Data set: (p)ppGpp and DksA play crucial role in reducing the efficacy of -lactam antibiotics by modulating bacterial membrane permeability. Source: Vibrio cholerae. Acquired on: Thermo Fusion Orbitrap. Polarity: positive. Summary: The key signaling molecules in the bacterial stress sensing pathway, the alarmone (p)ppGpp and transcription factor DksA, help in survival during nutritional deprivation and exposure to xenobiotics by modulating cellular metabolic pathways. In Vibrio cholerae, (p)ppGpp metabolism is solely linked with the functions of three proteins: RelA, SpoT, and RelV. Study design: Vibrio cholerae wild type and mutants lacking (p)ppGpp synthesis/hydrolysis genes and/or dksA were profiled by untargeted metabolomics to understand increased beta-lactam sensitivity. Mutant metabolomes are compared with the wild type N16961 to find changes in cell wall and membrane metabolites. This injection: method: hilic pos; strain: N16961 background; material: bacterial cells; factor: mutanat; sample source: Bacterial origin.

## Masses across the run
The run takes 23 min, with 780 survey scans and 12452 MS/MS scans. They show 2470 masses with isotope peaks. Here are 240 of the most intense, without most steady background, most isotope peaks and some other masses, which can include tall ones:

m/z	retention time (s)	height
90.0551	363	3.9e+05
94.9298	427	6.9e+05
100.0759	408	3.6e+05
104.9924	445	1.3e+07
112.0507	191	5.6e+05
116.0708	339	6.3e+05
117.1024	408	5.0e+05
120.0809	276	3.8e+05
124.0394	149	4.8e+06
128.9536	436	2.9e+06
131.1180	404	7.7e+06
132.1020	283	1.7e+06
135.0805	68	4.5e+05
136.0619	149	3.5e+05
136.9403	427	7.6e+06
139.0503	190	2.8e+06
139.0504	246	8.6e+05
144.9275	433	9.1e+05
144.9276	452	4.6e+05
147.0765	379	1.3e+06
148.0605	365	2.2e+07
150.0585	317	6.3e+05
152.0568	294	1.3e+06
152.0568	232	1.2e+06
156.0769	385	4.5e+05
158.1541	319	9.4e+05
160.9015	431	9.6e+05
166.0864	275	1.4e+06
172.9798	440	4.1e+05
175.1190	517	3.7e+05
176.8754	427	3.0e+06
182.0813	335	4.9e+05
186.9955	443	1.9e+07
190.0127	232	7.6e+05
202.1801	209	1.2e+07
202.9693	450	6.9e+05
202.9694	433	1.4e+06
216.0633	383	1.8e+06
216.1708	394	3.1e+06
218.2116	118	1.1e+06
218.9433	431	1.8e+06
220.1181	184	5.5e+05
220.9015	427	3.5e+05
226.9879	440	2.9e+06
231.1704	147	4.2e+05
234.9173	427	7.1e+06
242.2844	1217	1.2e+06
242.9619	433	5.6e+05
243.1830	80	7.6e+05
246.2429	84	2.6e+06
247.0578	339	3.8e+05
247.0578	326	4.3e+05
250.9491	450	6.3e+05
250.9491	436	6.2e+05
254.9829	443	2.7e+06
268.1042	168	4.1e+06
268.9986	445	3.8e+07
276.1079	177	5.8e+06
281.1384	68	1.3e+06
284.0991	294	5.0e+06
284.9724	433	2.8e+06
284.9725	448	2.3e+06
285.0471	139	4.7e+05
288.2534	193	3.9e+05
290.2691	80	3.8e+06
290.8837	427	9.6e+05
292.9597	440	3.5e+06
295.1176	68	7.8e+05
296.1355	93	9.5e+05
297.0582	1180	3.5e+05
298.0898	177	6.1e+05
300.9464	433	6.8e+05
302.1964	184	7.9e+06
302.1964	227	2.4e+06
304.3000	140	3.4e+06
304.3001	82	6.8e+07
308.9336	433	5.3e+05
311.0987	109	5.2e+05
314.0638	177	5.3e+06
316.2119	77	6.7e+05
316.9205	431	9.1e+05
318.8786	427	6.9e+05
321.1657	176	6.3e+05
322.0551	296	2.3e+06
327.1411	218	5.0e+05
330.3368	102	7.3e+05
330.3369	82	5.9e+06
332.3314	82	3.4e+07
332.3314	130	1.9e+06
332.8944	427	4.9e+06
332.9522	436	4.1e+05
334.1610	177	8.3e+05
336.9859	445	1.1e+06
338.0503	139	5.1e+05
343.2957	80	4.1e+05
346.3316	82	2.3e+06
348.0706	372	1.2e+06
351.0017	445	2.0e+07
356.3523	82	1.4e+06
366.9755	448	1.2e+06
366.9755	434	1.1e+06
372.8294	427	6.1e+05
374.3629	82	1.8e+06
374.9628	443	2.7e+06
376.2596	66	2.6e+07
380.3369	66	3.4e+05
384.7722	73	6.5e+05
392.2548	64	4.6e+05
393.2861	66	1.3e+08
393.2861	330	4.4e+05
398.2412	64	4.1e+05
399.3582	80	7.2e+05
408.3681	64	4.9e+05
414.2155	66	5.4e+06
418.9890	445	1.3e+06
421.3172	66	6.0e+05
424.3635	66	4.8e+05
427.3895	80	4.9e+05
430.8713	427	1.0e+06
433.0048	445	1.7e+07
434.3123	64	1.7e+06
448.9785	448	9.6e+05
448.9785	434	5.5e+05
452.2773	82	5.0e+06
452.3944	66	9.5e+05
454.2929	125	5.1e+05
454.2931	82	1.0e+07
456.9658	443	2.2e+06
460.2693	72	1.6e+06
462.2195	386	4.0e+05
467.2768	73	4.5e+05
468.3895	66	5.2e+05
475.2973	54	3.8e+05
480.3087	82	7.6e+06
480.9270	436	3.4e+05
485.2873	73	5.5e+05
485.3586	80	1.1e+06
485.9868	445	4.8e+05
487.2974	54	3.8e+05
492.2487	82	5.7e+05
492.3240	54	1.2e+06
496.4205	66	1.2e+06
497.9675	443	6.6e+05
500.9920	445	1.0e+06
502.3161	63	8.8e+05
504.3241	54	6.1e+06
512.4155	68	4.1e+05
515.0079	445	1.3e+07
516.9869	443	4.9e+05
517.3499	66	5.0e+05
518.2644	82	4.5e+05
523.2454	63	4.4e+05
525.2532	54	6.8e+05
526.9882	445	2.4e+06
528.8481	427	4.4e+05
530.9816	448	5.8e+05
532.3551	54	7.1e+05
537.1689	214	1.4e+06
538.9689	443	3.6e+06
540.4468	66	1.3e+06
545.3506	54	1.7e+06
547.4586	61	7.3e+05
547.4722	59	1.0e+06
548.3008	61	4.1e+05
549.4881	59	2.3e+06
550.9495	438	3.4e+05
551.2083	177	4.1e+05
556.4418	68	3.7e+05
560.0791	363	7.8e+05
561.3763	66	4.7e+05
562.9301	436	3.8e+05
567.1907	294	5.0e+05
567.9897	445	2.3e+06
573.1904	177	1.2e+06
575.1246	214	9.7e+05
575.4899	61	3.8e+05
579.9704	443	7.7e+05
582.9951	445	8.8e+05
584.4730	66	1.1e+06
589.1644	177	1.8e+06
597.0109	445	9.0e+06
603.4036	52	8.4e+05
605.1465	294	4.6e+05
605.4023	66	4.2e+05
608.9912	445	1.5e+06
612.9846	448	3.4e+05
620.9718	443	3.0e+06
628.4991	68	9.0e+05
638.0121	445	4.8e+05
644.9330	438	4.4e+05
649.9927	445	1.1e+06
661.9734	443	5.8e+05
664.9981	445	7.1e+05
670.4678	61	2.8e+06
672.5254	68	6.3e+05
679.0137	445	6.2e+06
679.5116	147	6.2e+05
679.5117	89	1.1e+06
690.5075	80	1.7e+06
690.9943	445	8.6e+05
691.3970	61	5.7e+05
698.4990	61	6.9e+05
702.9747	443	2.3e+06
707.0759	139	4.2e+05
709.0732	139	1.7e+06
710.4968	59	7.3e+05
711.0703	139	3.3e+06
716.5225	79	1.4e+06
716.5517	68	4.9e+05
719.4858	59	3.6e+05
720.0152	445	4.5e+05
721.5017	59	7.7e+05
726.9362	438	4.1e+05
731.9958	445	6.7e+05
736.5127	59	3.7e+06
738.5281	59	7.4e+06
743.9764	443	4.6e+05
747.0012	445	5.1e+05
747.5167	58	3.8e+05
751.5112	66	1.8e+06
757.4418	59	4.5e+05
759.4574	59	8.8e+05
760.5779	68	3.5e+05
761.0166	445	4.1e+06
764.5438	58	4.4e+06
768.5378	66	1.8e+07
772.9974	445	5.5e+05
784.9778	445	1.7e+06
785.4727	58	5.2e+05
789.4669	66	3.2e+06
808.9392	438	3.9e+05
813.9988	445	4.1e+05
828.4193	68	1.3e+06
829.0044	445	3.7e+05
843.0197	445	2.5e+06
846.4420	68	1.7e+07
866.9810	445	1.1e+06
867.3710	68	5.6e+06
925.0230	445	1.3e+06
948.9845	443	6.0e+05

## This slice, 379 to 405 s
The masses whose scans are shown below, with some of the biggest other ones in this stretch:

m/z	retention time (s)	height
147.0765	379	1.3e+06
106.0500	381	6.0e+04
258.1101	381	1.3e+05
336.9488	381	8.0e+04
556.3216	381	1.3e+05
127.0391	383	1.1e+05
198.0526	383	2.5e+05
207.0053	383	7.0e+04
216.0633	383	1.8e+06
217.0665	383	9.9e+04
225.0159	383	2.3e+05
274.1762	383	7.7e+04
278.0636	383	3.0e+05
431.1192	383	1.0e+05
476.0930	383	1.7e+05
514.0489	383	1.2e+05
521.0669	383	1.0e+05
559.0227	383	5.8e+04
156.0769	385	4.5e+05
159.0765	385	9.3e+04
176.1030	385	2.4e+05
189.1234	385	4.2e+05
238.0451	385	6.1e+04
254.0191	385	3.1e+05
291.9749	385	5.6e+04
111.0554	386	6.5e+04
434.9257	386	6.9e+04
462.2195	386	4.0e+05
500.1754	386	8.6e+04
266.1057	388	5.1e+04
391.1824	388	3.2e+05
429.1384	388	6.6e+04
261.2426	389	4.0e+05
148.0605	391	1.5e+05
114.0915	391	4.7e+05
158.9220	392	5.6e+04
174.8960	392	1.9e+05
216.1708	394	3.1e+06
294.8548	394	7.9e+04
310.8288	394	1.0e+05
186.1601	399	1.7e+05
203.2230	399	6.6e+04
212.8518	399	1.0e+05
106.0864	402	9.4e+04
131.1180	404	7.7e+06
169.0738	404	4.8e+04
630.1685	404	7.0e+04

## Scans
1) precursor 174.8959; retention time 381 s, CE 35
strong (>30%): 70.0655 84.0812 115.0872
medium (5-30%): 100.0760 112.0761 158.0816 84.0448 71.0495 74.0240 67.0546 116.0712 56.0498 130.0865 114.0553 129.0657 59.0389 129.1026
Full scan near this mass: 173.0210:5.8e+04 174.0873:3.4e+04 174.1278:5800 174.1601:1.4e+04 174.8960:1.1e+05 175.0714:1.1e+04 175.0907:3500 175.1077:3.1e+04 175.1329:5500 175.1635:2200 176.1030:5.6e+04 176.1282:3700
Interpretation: Not annotated.

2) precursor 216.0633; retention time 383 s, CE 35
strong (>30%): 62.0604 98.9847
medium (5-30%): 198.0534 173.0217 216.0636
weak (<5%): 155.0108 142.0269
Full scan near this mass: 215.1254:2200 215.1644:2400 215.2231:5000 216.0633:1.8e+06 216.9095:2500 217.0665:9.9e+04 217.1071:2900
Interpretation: [M+H]+ of C5H14NO6P, probably glycerol-3-phosphoethanolamine, NCCOP(=O)(O)OCC(O)CO. Confidence 0.87. Class: Glycerophospholipids.
Peak assignments: 62.0604 C2H8NO+ | 98.9847 H4O4P+ | 173.0217 C3H10O6P+ | 198.0534 C5H13NO5P+ | 216.0636 C5H15NO6P+ (precursor)
Chance of each structure for C5H14NO6P [M+H]+: glycerol-3-phosphoethanolamine, NCCOP(=O)(O)OCC(O)CO: 0.87 | other: 0.13

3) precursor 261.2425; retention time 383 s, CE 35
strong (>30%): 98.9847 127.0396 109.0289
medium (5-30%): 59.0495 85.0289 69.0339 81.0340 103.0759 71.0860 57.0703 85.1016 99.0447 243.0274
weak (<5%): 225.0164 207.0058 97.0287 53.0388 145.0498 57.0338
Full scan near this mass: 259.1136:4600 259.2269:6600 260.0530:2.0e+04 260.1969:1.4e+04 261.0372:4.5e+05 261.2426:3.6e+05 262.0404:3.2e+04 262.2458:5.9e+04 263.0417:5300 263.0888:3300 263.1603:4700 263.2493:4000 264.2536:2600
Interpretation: The ion is C15H33O3+. This scan alone may not settle the call. The spectrum may be mixed.

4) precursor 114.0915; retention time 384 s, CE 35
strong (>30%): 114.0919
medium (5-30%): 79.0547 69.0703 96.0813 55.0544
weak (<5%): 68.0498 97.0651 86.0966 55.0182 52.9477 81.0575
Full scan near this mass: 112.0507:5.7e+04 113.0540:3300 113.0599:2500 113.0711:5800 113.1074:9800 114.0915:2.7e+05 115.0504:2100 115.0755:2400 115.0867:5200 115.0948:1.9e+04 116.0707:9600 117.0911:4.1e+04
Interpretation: The ion is C6H12NO+. Confidence 1.00.
Peak assignments: 55.0182 C3H3O+ | 55.0544 C4H7+ | 68.0498 C4H6N+ | 69.0703 C5H9+ | 79.0547 C6H7+ | 86.0966 C5H12N+ | 96.0813 C6H10N+ | 97.0651 C6H9O+ | 114.0919 C6H12NO+ (precursor)

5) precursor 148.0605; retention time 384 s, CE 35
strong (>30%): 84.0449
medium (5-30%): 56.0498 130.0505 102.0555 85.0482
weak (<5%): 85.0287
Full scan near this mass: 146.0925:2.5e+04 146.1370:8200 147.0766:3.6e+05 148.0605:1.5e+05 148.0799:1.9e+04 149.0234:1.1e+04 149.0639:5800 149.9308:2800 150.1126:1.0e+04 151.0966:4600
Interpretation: glutamic acid, NC(CCC(=O)O)C(=O)O; C5H9NO4, [M+H]+. No standard was run. Confidence 0.94.
Peak assignments: 56.0498 C3H6N+ | 84.0449 C4H6NO+ | 102.0555 C4H8NO2+ | 130.0505 C5H8NO3+
Chance of each structure for C5H9NO4 [M+H]+: glutamic acid, NC(CCC(=O)O)C(=O)O: 0.94 | other: 0.06

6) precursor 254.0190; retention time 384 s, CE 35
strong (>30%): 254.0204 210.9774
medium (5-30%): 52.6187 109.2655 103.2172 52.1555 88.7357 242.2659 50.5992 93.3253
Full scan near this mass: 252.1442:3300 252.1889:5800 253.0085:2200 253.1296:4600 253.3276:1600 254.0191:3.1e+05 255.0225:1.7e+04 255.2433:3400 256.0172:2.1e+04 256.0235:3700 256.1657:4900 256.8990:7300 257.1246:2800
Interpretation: Appears at about the same time as scan 2, and the two masses fit one molecule, C5H14NO6P, as [M+H]+ there and [M+K]+ here. The ion is then C5H14KNO6P+.

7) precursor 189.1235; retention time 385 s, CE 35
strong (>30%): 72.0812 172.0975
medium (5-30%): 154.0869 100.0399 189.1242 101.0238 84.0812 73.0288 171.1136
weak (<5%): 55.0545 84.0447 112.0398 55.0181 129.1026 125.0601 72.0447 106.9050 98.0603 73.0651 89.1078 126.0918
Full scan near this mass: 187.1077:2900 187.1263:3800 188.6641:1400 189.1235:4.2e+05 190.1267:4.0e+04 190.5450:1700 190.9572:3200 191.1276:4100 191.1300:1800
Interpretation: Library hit: C(CCN)CNC(=O)CCC(=O)O; C8H16N2O3; [M+H]+. Stereochemistry is not determined.
Peak assignments: 55.0181 C3H3O+ | 55.0545 C4H7+ | 72.0447 C3H6NO+ | 72.0812 C4H10N+ | 73.0288 C3H5O2+ | 84.0447 C4H6NO+ | 98.0603 C5H8NO+ | 100.0399 C4H6NO2+ | 101.0238 C4H5O3+ | 112.0398 C5H6NO2+ | 125.0601 C7H9O2+ | 126.0918 C7H12NO+ | 154.0869 C8H12NO2+ | 172.0975 C8H14NO3+ | 189.1242 C8H17N2O3+ (precursor)

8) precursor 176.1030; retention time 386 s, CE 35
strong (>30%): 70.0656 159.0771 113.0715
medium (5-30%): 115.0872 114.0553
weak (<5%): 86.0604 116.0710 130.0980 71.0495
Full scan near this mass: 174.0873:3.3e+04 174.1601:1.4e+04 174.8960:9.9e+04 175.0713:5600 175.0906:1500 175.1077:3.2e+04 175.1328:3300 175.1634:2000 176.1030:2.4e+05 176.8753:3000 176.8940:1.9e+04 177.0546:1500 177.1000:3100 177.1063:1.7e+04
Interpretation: [M+H]+, C6H13N3O3, C(CCC(N)C(=O)O)NC(N)=O, Citrulline [level 2].
Peak assignments: 70.0656 C4H8N+ | 86.0604 C4H8NO+ | 113.0715 C5H9N2O+ | 114.0553 C5H8NO2+ | 115.0872 C5H11N2O+ | 116.0710 C5H10NO2+ | 159.0771 C6H11N2O3+

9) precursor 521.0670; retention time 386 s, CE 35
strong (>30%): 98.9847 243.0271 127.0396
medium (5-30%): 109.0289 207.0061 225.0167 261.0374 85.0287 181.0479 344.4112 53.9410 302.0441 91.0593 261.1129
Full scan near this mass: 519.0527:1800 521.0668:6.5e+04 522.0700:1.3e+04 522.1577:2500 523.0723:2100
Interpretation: The ion is C12H27O18P2+. Confidence 0.99.
Peak assignments: 85.0287 C4H5O2+ | 98.9847 H4O4P+ | 109.0289 C6H5O2+ | 127.0396 C6H7O3+ | 207.0061 C6H8O6P+ | 225.0167 C6H10O7P+ | 243.0271 C6H12O8P+ | 261.0374 C6H14O9P+

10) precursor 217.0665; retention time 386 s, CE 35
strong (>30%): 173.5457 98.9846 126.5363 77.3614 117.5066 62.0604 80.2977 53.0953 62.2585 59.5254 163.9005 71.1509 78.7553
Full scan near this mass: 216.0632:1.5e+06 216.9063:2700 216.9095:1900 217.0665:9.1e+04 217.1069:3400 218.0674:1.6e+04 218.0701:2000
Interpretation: The ion is C5H15NO6P+. What was isolated is the M+1 isotope of that ion.

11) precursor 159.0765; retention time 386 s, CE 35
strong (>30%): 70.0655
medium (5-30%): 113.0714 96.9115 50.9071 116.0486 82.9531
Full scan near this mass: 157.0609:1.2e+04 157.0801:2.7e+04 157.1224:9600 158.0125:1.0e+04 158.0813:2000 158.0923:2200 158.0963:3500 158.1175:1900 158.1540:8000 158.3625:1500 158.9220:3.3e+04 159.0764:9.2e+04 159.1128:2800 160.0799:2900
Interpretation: The ion is C6H11N2O3+. Confidence 0.97.
Peak assignments: 70.0655 C4H8N+ | 113.0714 C5H9N2O+

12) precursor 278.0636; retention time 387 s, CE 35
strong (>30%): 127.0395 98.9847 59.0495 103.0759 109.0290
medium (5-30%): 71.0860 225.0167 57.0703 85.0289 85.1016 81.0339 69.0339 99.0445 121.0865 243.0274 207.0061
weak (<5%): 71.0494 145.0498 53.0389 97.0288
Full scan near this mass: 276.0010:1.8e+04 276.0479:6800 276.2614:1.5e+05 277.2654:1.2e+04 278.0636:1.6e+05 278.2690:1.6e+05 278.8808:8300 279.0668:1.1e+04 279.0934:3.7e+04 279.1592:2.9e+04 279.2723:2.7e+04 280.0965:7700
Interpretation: Ion C6H17NO9P+, likely [M+NH4]+ of C6H13O9P; structure open. Confidence 0.99.
Peak assignments: 57.0703 C4H9+ | 59.0495 C3H7O+ | 69.0339 C4H5O+ | 71.0860 C5H11+ | 81.0339 C5H5O+ | 85.0289 C4H5O2+ | 85.1016 C6H13+ | 98.9847 H4O4P+ | 99.0445 C5H7O2+ | 103.0759 C5H11O2+ | 109.0290 C6H5O2+ | 121.0865 C5H13O3+ | 127.0395 C6H7O3+ | 207.0061 C6H8O6P+ | 225.0167 C6H10O7P+ | 243.0274 C6H12O8P+
Chance of each structure for C6H13O9P [M+NH4]+: Glucose 6-phosphate, O=P(O)(O)OCC1OC(O)C(O)C(O)C1O: 0.46 | other: 0.54

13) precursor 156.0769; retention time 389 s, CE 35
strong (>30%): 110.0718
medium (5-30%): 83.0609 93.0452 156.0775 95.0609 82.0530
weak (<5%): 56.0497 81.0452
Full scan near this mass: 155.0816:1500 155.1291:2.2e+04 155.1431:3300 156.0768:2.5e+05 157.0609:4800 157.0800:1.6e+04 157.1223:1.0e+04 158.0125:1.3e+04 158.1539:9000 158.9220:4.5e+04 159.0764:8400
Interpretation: Level 2: histidine | C6H9N3O2 | [M+H]+ | NC(Cc1cnc[nH]1)C(=O)O Regioisomers cannot be ruled out by MS2.
Peak assignments: 56.0497 C3H6N+ | 81.0452 C4H5N2+ | 83.0609 C4H7N2+ | 93.0452 C5H5N2+ | 95.0609 C5H7N2+ | 110.0718 C5H8N3+ histidine immonium | 156.0775 C6H10N3O2+ (precursor)

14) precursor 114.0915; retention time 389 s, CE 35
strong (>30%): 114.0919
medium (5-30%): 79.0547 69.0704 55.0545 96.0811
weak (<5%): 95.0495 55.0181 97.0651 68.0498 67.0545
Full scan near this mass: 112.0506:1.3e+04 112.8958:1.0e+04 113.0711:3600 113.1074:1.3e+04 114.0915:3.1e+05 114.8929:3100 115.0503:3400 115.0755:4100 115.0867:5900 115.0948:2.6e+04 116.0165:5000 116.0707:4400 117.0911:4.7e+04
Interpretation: The ion is C6H12NO+. Confidence 1.00.
Peak assignments: 55.0181 C3H3O+ | 55.0545 C4H7+ | 67.0545 C5H7+ | 68.0498 C4H6N+ | 69.0704 C5H9+ | 79.0547 C6H7+ | 96.0811 C6H10N+ | 97.0651 C6H9O+ | 114.0919 C6H12NO+ (precursor)

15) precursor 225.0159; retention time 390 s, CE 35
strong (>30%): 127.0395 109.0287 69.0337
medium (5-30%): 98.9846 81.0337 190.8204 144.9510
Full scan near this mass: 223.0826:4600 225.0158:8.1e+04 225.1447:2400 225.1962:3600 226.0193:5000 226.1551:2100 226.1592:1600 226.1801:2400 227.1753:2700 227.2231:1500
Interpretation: Comes out with scan 12, and the two masses fit one molecule, C6H13O9P, as [M+NH4]+ there and [M+H-2H2O]+ here. That would make the ion C6H10O7P+.
Peak assignments: 69.0337 C4H5O+ | 81.0337 C5H5O+ | 98.9846 H4O4P+ | 109.0287 C6H5O2+ | 127.0395 C6H7O3+

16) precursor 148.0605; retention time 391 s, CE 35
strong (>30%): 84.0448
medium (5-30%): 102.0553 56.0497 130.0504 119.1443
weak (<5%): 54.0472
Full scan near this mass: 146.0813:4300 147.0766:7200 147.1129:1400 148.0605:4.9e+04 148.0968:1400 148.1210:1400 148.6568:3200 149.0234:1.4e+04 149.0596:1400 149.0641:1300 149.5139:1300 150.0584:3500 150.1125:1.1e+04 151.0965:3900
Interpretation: glutamic acid, NC(CCC(=O)O)C(=O)O; C5H9NO4, [M+H]+. No standard was run. Confidence 0.92. Class: Carboxylic acids and derivatives.
Peak assignments: 56.0497 C3H6N+ | 84.0448 C4H6NO+ | 102.0553 C4H8NO2+ | 130.0504 C5H8NO3+
Chance of each structure for C5H9NO4 [M+H]+: glutamic acid, NC(CCC(=O)O)C(=O)O: 0.92 | other: 0.08

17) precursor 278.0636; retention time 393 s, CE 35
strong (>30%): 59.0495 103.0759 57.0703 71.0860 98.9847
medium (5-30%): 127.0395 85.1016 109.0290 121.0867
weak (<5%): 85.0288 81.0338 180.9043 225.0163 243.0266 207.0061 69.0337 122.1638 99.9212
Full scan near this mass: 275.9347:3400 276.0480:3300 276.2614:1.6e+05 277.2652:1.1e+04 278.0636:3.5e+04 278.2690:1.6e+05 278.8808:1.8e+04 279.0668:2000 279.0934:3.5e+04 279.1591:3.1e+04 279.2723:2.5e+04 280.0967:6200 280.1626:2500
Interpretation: Ion C6H17NO9P+, likely [M+NH4]+ of C6H13O9P; structure open. Confidence 0.97.
Peak assignments: 57.0703 C4H9+ | 59.0495 C3H7O+ | 71.0860 C5H11+ | 81.0338 C5H5O+ | 85.0288 C4H5O2+ | 85.1016 C6H13+ | 98.9847 H4O4P+ | 103.0759 C5H11O2+ | 109.0290 C6H5O2+ | 121.0867 C5H13O3+ | 127.0395 C6H7O3+
Chance of each structure for C6H13O9P [M+NH4]+: Glucose 6-phosphate, O=P(O)(O)OCC1OC(O)C(O)C(O)C1O: 0.45 | other: 0.55

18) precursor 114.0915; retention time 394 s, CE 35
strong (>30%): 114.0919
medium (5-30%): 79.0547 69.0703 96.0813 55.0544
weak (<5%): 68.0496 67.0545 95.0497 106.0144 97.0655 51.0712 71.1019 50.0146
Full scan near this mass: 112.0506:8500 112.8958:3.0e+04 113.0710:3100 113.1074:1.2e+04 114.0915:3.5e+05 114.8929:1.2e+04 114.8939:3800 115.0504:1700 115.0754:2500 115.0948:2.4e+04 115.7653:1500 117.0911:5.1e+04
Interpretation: The ion is C6H12NO+. Confidence 1.00.
Peak assignments: 55.0544 C4H7+ | 67.0545 C5H7+ | 68.0496 C4H6N+ | 69.0703 C5H9+ | 79.0547 C6H7+ | 96.0813 C6H10N+ | 97.0655 C6H9O+ | 114.0919 C6H12NO+ (precursor)

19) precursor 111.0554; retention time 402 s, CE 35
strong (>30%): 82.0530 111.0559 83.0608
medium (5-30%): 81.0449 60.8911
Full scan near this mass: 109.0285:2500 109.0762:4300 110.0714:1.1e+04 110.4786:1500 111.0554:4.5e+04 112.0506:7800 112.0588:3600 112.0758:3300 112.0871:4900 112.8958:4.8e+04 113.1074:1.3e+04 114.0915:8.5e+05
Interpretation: [M+H]+ of C5H6N2O, probably Imidazole-4-acetaldehyde, O=CCc1c[nH]cn1. Confidence 0.82.
Peak assignments: 81.0449 C4H5N2+ | 83.0608 C4H7N2+ | 111.0559 C5H7N2O+ (precursor)
Chance of each structure for C5H6N2O [M+H]+: Imidazole-4-acetaldehyde, O=CCc1c[nH]cn1: 0.82 | other: 0.18

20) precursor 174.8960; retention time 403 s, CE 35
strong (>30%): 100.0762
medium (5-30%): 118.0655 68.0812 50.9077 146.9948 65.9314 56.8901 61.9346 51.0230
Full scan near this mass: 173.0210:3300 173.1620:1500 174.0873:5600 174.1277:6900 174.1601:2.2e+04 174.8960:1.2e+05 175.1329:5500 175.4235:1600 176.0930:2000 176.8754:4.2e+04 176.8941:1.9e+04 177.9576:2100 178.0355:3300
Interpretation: No annotation.

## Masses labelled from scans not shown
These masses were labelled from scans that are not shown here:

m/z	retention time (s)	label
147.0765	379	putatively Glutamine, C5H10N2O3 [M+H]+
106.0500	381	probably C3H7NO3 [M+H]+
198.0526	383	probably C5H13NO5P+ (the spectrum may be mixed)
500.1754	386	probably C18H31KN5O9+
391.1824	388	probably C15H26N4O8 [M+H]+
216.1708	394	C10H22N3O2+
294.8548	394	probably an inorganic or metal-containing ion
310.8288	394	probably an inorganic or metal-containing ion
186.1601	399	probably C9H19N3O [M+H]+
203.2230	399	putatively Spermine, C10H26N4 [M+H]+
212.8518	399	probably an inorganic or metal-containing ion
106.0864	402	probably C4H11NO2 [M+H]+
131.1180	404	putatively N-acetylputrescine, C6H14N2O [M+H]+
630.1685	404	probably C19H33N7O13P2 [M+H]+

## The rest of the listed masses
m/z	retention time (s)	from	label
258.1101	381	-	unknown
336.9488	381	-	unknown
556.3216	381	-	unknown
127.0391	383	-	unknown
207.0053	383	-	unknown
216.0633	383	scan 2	likely glycerol-3-phosphoethanolamine, C5H14NO6P [M+H]+
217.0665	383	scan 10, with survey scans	probably an isotope peak of 216.0633
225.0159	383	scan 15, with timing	probably [M+H-2H2O]+ of the molecule that gives 278.0636 (C6H13O9P)
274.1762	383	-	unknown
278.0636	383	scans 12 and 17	probably C6H13O9P [M+NH4]+
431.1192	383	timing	probably [2M+H]+ of the molecule that gives 216.0633 (likely glycerol-3-phosphoethanolamine)
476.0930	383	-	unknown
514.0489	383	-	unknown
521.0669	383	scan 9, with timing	probably [2M+H]+ of the molecule that gives 278.0636 (C6H13O9P)
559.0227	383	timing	probably [2M+K]+ of the molecule that gives 278.0636 (C6H13O9P)
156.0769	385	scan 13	putatively histidine, C6H9N3O2 [M+H]+
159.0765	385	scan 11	C6H11N2O3+
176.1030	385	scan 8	putatively Citrulline, C6H13N3O3 [M+H]+
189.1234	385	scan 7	putatively NCCCCNC(=O)CCC(=O)O, C8H16N2O3 [M+H]+
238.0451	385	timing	probably [M+Na]+ of the molecule that gives 216.0633 (likely glycerol-3-phosphoethanolamine)
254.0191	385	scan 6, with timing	probably [M+K]+ of the molecule that gives 216.0633 (likely glycerol-3-phosphoethanolamine)
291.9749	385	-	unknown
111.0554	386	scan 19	likely Imidazole-4-acetaldehyde, C5H6N2O [M+H]+
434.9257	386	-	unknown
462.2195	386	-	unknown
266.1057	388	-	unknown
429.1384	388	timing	probably [M+K]+ of the molecule that gives 391.1824 (C15H26N4O8)
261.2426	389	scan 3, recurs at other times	probably C15H33O3+ (the spectrum may be mixed) (perhaps background, or a peak's tail)
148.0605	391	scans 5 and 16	glutamic acid, C5H9NO4 [M+H]+
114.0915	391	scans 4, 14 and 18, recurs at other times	C6H12NO+ (perhaps background, or a peak's tail)
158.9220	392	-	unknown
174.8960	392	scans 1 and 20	unknown
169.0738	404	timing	probably [M+K]+ of the molecule that gives 131.1180 (putatively N-acetylputrescine)

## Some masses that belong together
- At 383 s, 4 masses probably come from one molecule, likely glycerol-3-phosphoethanolamine (C5H14NO6P): 216.0633 [M+H]+, 238.0451 [M+Na]+, 254.0191 [M+K]+ and 431.1192 [2M+H]+.
- At 383 s, 4 masses probably come from one molecule, C6H13O9P: 278.0636 [M+NH4]+, 225.0159 [M+H-2H2O]+, 521.0669 [2M+H]+ and 559.0227 [2M+K]+.
- At 388 s, 2 masses probably come from one molecule, C15H26N4O8: 391.1824 [M+H]+ and 429.1384 [M+K]+.
- At 404 s, 2 masses probably come from one molecule, putatively N-acetylputrescine (C6H14N2O): 131.1180 [M+H]+ and 169.0738 [M+K]+.